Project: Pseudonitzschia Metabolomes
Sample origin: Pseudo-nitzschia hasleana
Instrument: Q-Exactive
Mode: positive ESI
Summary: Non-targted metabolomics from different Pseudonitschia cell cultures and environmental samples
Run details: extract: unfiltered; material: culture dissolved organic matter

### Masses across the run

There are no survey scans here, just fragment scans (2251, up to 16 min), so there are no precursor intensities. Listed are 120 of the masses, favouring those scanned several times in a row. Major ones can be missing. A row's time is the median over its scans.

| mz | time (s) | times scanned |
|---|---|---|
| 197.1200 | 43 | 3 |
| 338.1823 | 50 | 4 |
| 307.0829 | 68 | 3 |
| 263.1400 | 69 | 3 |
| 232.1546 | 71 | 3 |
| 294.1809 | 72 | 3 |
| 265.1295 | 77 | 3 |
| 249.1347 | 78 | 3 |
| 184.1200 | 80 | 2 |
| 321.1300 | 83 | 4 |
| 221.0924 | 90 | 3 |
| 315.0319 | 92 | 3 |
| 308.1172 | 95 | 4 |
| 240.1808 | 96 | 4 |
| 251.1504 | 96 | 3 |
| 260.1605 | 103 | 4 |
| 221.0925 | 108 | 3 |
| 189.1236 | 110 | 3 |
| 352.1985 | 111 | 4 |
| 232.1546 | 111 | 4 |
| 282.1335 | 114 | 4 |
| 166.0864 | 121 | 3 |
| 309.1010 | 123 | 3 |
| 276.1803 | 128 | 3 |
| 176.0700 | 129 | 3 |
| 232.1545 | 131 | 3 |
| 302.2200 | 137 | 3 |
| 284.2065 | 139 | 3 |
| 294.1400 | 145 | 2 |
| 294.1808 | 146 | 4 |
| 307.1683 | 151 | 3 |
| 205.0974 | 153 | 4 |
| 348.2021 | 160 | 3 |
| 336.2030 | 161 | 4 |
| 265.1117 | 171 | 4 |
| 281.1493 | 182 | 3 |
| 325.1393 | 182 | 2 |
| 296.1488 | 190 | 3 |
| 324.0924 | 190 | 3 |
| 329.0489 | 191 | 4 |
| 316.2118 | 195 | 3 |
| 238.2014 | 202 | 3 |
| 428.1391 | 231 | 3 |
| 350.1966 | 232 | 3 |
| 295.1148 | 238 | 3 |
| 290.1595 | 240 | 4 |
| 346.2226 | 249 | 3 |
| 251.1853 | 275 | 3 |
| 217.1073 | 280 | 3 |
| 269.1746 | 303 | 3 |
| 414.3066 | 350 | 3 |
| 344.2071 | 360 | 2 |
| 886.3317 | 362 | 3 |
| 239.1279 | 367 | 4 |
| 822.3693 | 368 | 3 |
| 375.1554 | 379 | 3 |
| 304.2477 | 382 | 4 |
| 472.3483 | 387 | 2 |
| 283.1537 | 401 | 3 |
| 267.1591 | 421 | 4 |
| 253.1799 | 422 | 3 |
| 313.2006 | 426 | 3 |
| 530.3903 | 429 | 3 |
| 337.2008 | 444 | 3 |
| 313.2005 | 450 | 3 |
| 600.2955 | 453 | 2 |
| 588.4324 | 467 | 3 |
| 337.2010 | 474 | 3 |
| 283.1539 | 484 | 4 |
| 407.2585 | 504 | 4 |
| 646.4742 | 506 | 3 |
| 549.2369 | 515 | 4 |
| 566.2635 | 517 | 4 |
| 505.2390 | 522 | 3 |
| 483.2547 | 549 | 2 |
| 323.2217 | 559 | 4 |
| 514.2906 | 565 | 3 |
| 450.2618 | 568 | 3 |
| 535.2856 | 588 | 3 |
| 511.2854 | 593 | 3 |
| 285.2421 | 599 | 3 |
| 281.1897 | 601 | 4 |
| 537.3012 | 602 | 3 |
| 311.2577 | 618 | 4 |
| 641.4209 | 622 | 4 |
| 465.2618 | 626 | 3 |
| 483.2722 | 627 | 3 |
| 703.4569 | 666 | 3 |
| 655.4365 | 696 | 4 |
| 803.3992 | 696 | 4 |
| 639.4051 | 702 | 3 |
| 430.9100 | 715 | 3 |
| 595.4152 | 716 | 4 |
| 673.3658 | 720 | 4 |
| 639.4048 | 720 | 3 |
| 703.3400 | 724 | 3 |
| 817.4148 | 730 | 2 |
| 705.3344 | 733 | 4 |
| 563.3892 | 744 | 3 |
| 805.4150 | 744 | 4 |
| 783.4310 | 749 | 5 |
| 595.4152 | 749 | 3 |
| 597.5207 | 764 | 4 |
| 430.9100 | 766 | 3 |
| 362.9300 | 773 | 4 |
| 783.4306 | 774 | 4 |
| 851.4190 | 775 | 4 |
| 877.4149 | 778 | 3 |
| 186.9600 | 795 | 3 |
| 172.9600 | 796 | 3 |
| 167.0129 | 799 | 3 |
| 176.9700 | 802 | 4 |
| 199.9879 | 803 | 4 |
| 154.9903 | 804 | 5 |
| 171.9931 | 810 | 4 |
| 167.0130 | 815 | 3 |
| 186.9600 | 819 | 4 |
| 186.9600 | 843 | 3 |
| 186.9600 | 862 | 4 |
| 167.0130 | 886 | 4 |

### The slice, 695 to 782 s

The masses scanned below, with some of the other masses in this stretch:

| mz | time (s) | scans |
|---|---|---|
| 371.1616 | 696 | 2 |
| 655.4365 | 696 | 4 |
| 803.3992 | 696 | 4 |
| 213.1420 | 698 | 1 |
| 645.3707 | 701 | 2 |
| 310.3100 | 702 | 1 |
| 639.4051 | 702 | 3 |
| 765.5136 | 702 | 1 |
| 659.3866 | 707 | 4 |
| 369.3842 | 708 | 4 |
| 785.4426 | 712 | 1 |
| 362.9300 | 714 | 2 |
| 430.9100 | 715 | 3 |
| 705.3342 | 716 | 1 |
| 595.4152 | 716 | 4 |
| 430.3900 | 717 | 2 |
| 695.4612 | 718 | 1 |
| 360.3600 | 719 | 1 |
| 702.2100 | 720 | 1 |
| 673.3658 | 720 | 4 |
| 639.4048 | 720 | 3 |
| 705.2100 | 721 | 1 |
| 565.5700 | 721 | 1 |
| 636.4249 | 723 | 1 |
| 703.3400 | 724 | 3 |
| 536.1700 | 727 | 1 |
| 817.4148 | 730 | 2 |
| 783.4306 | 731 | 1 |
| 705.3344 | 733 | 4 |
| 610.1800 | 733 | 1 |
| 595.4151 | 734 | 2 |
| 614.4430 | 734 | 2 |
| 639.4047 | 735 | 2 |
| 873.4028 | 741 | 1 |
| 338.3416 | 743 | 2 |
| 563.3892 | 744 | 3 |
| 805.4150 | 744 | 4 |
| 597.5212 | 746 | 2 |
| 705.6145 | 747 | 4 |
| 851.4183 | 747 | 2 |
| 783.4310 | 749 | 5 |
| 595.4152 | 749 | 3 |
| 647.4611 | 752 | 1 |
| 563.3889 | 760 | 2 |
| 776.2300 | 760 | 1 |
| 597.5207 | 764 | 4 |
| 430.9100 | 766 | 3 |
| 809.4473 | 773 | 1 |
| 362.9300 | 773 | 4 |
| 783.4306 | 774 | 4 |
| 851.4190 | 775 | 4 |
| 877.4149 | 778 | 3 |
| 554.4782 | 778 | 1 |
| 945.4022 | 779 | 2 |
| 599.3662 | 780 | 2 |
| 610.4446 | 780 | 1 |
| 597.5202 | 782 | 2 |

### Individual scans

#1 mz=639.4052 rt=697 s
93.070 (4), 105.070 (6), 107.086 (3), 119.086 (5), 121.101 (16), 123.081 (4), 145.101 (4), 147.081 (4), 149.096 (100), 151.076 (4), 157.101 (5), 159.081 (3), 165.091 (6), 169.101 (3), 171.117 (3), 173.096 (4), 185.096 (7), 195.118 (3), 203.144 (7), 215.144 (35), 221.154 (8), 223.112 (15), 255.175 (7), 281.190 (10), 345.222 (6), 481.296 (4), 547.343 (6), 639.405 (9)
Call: Tentative composition C42H55O5+. Confidence 0.58.
Fragment ions:
- 105.070: C8H9+
- 119.086: C9H11+
- 121.101: C9H13+
- 149.096: C10H13O+
- 157.101: C12H13+
- 165.091: C10H13O2+
- 185.096: C13H13O+
- 203.144: C14H19O+
- 215.144: C15H19O+
- 221.154: C14H21O2+
- 223.112: C16H15O+
- 255.175: C18H23O+
- 281.190: C20H25O+
- 345.222: C25H29O+
- 547.343: C35H47O5+ (loss of C7H8)
- 639.405: C42H55O5+ (precursor)

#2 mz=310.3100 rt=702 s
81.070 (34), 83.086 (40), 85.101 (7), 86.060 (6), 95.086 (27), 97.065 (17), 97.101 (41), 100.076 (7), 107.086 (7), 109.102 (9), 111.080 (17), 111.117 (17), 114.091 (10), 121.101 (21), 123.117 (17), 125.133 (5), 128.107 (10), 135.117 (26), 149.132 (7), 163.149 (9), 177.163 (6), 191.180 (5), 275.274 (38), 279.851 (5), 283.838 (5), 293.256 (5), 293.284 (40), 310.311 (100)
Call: Ion C20H40NO+, likely [M+H]+ of C20H39NO; structure open. Confidence 0.81.
Fragment ions:
- 81.070: C6H9+
- 83.086: C6H11+
- 85.101: C6H13+
- 86.060: C4H8NO+
- 95.086: C7H11+
- 97.065: C6H9O+
- 97.101: C7H13+
- 100.076: C5H10NO+
- 107.086: C8H11+
- 109.102: C8H13+
- 111.080: C7H11O+
- 111.117: C8H15+
- 114.091: C6H12NO+
- 121.101: C9H13+
- 123.117: C9H15+
- 125.133: C9H17+
- 128.107: C7H14NO+
- 135.117: C10H15+
- 149.132: C11H17+
- 163.149: C12H19+
- 275.274: C20H35+ (loss of H2O + NH3)
- 293.284: C20H37O+ (loss of NH3)
- 310.311: C20H40NO+ (precursor)

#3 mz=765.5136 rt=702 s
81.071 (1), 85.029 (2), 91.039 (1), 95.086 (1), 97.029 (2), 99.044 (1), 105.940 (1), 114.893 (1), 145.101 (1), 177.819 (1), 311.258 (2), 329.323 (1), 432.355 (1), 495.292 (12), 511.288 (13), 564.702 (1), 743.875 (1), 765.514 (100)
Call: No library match. No confident formula. Fragments with one fitting formula: 99.044 C5H7O2+, 97.029 C5H5O2+, 95.086 C7H11+, 91.039 C3H7O3+, 85.029 C4H5O2+, 81.071 C6H9+.

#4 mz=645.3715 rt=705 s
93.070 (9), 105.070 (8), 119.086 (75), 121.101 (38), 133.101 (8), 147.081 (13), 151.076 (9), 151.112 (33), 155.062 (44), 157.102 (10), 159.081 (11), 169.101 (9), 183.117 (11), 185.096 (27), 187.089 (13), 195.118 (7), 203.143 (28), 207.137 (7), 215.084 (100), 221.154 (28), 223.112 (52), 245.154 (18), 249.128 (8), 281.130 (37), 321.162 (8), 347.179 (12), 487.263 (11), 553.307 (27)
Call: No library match. No confident formula. Fragments with one fitting formula: 169.101 C13H13+, 151.112 C10H15O+, 151.076 C9H11O2+, 133.101 C10H13+, 121.101 C9H13+, 119.086 C9H11+, 105.070 C8H9+, 93.070 C7H9+.

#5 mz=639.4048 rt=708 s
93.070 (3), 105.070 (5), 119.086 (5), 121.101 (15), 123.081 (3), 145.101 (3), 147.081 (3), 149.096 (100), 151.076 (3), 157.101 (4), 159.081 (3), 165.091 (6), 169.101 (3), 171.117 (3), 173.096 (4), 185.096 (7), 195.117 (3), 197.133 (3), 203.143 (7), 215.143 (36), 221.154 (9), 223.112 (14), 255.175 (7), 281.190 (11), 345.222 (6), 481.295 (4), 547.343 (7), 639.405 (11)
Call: Tentative composition C42H55O5+. Confidence 0.58.
Fragment ions:
- 105.070: C8H9+
- 119.086: C9H11+
- 121.101: C9H13+
- 149.096: C10H13O+
- 157.101: C12H13+
- 165.091: C10H13O2+
- 173.096: C12H13O+
- 185.096: C13H13O+
- 203.143: C14H19O+
- 215.143: C15H19O+
- 221.154: C14H21O2+
- 223.112: C16H15O+
- 255.175: C18H23O+
- 281.190: C20H25O+
- 345.222: C25H29O+
- 481.295: C30H41O5+
- 547.343: C35H47O5+ (loss of C7H8)
- 639.405: C42H55O5+ (precursor)

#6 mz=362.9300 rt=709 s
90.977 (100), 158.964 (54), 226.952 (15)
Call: Reads as salt cluster ion. Confidence 0.97.

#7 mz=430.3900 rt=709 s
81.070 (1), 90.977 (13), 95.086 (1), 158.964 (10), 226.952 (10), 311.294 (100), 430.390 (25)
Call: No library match. Tentative formulas, best first: C25H52NO4+, score 0.37.

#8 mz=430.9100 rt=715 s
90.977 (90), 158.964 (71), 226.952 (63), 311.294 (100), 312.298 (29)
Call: Reads as salt cluster ion. A better scan would help confirm this. Confidence 0.78.

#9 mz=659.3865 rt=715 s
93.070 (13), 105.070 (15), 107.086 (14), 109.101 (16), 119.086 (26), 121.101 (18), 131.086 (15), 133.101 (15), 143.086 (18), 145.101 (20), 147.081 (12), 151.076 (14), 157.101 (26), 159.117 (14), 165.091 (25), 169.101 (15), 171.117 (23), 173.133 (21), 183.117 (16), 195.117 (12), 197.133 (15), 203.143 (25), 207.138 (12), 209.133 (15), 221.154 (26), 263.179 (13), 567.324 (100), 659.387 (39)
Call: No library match. Tentative formulas, best first: C41H56O5P+, score 0.20; C31H55N4O11+, score 0.15. Fragments with one fitting formula: 173.133 C13H17+, 171.117 C13H15+, 169.101 C13H13+, 159.117 C12H15+, 157.101 C12H13+, 145.101 C11H13+, 143.086 C11H11+, 133.101 C10H13+, 131.086 C10H11+, 121.101 C9H13+, 119.086 C9H11+, 109.101 C8H13+, 107.086 C8H11+, 105.070 C8H9+, 93.070 C7H9+.

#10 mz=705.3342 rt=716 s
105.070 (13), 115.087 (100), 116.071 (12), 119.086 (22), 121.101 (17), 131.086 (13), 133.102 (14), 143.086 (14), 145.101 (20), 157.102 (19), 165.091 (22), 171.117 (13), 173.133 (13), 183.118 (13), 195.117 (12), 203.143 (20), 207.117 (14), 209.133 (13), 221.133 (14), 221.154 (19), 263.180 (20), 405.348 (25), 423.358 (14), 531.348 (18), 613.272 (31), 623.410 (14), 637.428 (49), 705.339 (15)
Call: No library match. No confident formula. Fragments with one fitting formula: 173.133 C13H17+, 171.117 C13H15+, 165.091 C10H13O2+, 157.102 C12H13+, 145.101 C11H13+, 143.086 C11H11+, 133.102 C10H13+, 131.086 C10H11+, 121.101 C9H13+, 119.086 C9H11+, 116.071 C5H10NO2+, 115.087 C5H11N2O+, 105.070 C8H9+.

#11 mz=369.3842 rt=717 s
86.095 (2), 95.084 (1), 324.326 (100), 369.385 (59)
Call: Tentatively Stearamidopropyl dimethylamine, CCCCCCCCCCCCCCCCCC(=O)NCCCN(C)C or a related isomer (C23H48N2O, [M+H]+). Confidence 0.68. Likely class: Fatty Acyls.
Fragment ions:
- 324.326: C21H42NO+ (loss of C2H7N)
- 369.385: C23H49N2O+ (precursor)

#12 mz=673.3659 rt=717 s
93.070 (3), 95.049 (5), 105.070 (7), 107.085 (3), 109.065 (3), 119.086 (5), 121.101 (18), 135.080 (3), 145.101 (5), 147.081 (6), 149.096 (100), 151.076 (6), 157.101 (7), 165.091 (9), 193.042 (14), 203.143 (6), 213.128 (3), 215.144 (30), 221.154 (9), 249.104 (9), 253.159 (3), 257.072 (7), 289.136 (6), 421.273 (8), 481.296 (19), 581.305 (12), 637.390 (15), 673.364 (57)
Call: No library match. Tentative formulas, best first: C41H54O6P+, score 0.30. Losses from the precursor: HCl to 637.390. Fragments with one fitting formula: 157.101 C12H13+, 151.076 C9H11O2+, 149.096 C10H13O+, 145.101 C11H13+, 121.101 C9H13+, 119.086 C9H11+, 105.070 C8H9+.

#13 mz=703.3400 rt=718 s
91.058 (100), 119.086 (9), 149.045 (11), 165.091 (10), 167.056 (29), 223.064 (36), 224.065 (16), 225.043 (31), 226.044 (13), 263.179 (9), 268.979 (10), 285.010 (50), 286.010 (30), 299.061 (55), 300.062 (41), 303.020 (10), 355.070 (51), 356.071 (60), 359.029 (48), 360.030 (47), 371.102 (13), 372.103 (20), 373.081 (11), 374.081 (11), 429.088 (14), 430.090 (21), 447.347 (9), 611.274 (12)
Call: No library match. No confident formula. Fragments with one fitting formula: 149.045 C5H9O5+, 119.086 C9H11+.

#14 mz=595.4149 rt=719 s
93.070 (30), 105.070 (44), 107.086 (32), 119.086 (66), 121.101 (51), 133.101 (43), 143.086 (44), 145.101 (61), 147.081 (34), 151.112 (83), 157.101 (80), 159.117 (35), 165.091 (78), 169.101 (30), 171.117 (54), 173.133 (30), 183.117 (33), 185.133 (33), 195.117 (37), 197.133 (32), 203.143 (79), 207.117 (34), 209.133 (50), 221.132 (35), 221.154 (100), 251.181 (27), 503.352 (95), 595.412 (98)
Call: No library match. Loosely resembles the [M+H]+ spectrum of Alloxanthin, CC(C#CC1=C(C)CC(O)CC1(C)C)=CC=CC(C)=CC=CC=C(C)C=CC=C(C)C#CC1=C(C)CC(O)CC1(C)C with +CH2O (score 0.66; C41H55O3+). Tentative formulas, best first: C41H55O3+, score 0.84. The first would be C41H54O3 as [M+H]+. Under C41H55O3+: fragment formulas: 503.352 C34H47O3+, 221.154 C14H21O2+, 221.132 C17H17+, 209.133 C16H17+, 207.117 C16H15+, 203.143 C14H19O+, 197.133 C15H17+, 195.117 C15H15+, 185.133 C14H17+, 183.117 C14H15+, 173.133 C13H17+, 171.117 C13H15+, 169.101 C13H13+, 165.091 C10H13O2+, 159.117 C12H15+, 157.101 C12H13+, 151.112 C10H15O+, 147.081 C10H11O+, 145.101 C11H13+, 143.086 C11H11+, 133.101 C10H13+, 121.101 C9H13+, 119.086 C9H11+, 107.086 C8H11+, 105.070 C8H9+, 93.070 C7H9+.

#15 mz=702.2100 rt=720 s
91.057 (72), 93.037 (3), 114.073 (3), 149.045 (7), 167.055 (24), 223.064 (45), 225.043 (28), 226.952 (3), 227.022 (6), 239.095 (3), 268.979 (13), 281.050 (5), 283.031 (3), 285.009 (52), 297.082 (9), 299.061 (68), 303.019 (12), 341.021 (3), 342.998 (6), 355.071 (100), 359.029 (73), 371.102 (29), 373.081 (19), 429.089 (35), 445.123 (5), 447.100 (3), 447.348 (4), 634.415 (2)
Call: Reads as siloxane background ion. Confidence 0.95.

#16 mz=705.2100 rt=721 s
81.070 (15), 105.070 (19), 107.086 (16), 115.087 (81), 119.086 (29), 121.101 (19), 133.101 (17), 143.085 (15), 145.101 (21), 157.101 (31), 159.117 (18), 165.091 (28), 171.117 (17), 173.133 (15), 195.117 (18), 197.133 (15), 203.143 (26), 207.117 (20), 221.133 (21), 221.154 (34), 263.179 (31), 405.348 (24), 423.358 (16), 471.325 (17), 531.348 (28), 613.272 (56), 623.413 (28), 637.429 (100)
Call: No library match. No confident formula. Fragments with one fitting formula: 173.133 C13H17+, 171.117 C13H15+, 159.117 C12H15+, 157.101 C12H13+, 145.101 C11H13+, 143.085 C11H11+, 133.101 C10H13+, 121.101 C9H13+, 119.086 C9H11+, 115.087 C5H11N2O+, 107.086 C8H11+, 105.070 C8H9+, 81.070 C6H9+.

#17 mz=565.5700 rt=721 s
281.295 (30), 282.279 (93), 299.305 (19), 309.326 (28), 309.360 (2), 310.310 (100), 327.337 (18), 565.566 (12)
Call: Likely N-[2-(hexadecanoylamino)ethyl]octadecanamide, CCCCCCCCCCCCCCCCCC(=O)NCCNC(=O)CCCCCCCCCCCCCCC or a close isomer (C36H72N2O2, [M+H]+). Confidence 0.73. Likely class: Fatty Acyls.
Fragment ions:
- 281.295: C18H37N2+
- 282.279: C18H36NO+
- 299.305: C18H39N2O+
- 309.326: C20H41N2+
- 310.310: C20H40NO+
- 327.337: C20H43N2O+
- 565.566: C36H73N2O2+ (precursor)

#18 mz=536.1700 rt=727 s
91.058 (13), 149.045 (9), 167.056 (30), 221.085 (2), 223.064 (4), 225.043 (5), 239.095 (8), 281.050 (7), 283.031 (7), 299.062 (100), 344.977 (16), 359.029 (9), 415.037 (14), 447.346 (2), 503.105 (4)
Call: Reads as siloxane background ion. Confidence 0.95.

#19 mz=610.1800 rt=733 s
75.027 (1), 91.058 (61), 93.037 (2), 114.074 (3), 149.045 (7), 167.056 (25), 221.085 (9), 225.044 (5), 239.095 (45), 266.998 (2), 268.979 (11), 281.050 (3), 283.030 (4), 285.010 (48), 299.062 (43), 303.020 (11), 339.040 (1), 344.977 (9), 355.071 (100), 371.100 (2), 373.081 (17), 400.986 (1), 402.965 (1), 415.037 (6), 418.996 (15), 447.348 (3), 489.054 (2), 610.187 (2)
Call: Reads as siloxane background ion. Confidence 0.95.

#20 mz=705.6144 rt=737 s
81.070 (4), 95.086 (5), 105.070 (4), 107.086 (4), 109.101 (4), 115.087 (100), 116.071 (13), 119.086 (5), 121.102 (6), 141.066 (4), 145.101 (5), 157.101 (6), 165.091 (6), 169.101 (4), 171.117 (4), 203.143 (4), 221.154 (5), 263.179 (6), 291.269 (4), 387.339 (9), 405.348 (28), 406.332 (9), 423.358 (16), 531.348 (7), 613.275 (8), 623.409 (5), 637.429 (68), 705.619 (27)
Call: Ion C43H81N2O5+, likely [M+H]+ of C43H80N2O5; structure open. A better scan would help confirm this. Confidence 0.75.
Fragment ions:
- 81.070: C6H9+
- 95.086: C7H11+
- 105.070: C8H9+
- 107.086: C8H11+
- 109.101: C8H13+
- 115.087: C5H11N2O+
- 116.071: C5H10NO2+
- 119.086: C9H11+
- 121.102: C9H13+
- 145.101: C11H13+
- 157.101: C12H13+
- 165.091: C10H13O2+
- 171.117: C13H15+
- 203.143: C14H19O+
- 221.154: C14H21O2+
- 263.179: C20H23+
- 387.339: C25H43N2O+
- 405.348: C25H45N2O2+
- 406.332: C25H44NO3+
- 423.358: C25H47N2O3+
- 705.619: C43H81N2O5+ (precursor)
Possible structures for C43H80N2O5 [M+H]+ (probability):
- 14% CCCCCCCCC=CCCCCCCCC(=O)OC(CCCCCCCC=CCCCCCCCC)CC(=O)NC(CCCN)C(=O)O (in silico)
- 4% CCCCCCCCC=CCCCCCCCC(=O)OC(C=CCCCCCCCC)CCCCCCCCC(=O)NC(CCCN)C(=O)O
- 82% not listed

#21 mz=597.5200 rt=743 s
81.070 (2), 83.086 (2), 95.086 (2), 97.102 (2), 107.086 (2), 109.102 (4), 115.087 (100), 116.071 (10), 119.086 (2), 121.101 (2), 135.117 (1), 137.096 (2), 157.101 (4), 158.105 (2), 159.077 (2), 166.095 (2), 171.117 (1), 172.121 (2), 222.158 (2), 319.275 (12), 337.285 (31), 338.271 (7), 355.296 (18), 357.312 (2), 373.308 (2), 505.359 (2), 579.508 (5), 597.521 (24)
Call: Ion C35H69N2O5+, likely [M+H]+ of C35H68N2O5; structure open. Confidence 0.97. Likely class: Carboxylic acids and derivatives.
Fragment ions:
- 109.102: C8H13+
- 115.087: C5H11N2O+
- 116.071: C5H10NO2+
- 319.275: C20H35N2O+
- 337.285: C20H37N2O2+
- 338.271: C20H36NO3+
- 355.296: C20H39N2O3+
- 597.521: C35H69N2O5+ (precursor)
Possible structures for C35H68N2O5 [M+H]+ (probability):
- 7% CCCCCCCCCCCCC(CC(=O)NC(CCCN)C(=O)O)OC(=O)CCCCCCCCCCCC(C)C (in silico)
- 5% CC(C)CCCCCCCCCCCC(=O)OC(CCCCCCCCCC(C)C)CC(=O)NC(CCCN)C(=O)O (in silico)
- 88% not listed

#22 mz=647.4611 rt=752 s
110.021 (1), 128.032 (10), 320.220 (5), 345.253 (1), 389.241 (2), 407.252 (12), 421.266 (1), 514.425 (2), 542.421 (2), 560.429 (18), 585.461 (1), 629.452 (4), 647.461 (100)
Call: Ion C35H64N2NaO7+, likely [M+Na]+ of C35H64N2O7; structure open. Confidence 0.98. Likely class: Carboxylic acids and derivatives.
Fragment ions:
- 110.021: C3H5NNaO2+
- 128.032: C3H7NNaO3+
- 320.220: C17H31NNaO3+
- 389.241: C20H34N2NaO4+
- 407.252: C20H36N2NaO5+
- 421.266: C21H38N2NaO5+
- 542.421: C34H56NO4+
- 560.429: C32H59NNaO5+ (loss of C3H5NO2)
- 629.452: C35H62N2NaO6+ (loss of H2O)
- 647.461: C35H64N2NaO7+ (precursor)
Possible structures for C35H64N2O7 [M+Na]+ (probability):
- 22% CCCCC=CCCCCCCCC(=O)OC(CCCCCCCC)CCCCCCC(=O)NCC(=O)NC(CO)C(=O)O
- 9% CC(C)CCCCCCCC=CCCC(=O)OC(CCCCCCCCCC(C)C)CC(=O)NCC(=O)NC(CO)C(=O)O (in silico)
- 5% CCCCCC=CCCCCCCCC(=O)OC(CCCCCCC)CCCCCCC(=O)NCC(=O)NC(CO)C(=O)O
- 64% not listed

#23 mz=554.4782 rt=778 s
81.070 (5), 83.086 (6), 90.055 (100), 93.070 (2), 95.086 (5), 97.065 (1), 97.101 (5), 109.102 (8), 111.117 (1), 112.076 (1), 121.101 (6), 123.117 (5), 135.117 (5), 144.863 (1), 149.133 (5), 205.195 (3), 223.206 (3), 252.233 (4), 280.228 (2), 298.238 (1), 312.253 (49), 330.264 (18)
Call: Composition C33H64NO5+; not identified further. Confidence 1.00. Likely class: Carboxylic acids and derivatives.
Fragment ions:
- 81.070: C6H9+
- 83.086: C6H11+
- 90.055: C3H8NO2+
- 95.086: C7H11+
- 97.101: C7H13+
- 109.102: C8H13+
- 121.101: C9H13+
- 123.117: C9H15+
- 135.117: C10H15+
- 149.133: C11H17+
- 252.233: C16H30NO+
- 312.253: C18H34NO3+
- 330.264: C18H36NO4+

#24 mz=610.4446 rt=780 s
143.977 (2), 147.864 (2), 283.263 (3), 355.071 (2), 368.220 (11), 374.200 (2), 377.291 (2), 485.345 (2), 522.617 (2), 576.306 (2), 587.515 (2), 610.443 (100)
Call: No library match. Tentative formulas, best first: C31H65NO8P+, score 0.28.

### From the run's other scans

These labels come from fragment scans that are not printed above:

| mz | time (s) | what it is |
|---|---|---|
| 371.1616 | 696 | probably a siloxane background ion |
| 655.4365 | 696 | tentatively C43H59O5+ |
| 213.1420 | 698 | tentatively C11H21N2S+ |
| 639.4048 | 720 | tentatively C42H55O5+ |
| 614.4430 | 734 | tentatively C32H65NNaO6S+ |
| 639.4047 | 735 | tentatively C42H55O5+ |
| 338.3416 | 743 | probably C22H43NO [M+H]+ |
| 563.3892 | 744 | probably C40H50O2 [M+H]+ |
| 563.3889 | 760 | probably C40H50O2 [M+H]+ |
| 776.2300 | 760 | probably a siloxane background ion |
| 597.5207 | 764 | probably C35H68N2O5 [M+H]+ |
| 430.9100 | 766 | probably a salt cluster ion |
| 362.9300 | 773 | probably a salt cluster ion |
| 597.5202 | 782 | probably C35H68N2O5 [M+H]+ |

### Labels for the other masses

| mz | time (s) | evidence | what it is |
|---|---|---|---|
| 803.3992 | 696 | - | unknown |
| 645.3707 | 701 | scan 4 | unknown |
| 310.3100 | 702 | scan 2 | probably C20H39NO [M+H]+ |
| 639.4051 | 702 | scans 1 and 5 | tentatively C42H55O5+ |
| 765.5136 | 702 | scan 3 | unknown |
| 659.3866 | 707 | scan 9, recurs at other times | unknown (perhaps background, or a peak's tail) |
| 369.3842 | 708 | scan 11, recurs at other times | tentatively Stearamidopropyl dimethylamine or an isomer, C23H48N2O [M+H]+, usually a lab contaminant (perhaps background, or a peak's tail) |
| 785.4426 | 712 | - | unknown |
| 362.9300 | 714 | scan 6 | probably a salt cluster ion |
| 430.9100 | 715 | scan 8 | probably a salt cluster ion |
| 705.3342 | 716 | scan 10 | unknown |
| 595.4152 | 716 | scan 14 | unknown |
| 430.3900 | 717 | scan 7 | unknown |
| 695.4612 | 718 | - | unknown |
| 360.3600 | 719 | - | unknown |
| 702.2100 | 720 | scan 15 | probably a siloxane background ion |
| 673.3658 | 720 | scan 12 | unknown |
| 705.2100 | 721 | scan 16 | unknown |
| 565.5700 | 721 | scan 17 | likely N-[2-(hexadecanoylamino)ethyl]octadecanamide or an isomer, C36H72N2O2 [M+H]+, usually a lab contaminant |
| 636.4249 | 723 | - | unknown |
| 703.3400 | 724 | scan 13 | unknown |
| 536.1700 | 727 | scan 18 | probably a siloxane background ion |
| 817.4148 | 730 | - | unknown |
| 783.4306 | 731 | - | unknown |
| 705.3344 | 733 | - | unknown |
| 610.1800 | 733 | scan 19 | probably a siloxane background ion |
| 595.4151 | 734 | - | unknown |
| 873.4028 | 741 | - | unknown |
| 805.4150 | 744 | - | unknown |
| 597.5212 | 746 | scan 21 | probably C35H68N2O5 [M+H]+ |
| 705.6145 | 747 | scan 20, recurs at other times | probably C43H80N2O5 [M+H]+ (perhaps background, or a peak's tail) |
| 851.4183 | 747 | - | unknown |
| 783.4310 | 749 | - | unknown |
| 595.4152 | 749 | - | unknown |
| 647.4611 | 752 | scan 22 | probably C35H64N2O7 [M+Na]+ |
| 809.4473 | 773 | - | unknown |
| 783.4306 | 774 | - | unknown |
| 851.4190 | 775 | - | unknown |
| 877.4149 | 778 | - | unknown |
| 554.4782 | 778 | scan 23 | C33H64NO5+ |
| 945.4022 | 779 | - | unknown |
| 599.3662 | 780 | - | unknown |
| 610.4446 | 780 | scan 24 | unknown |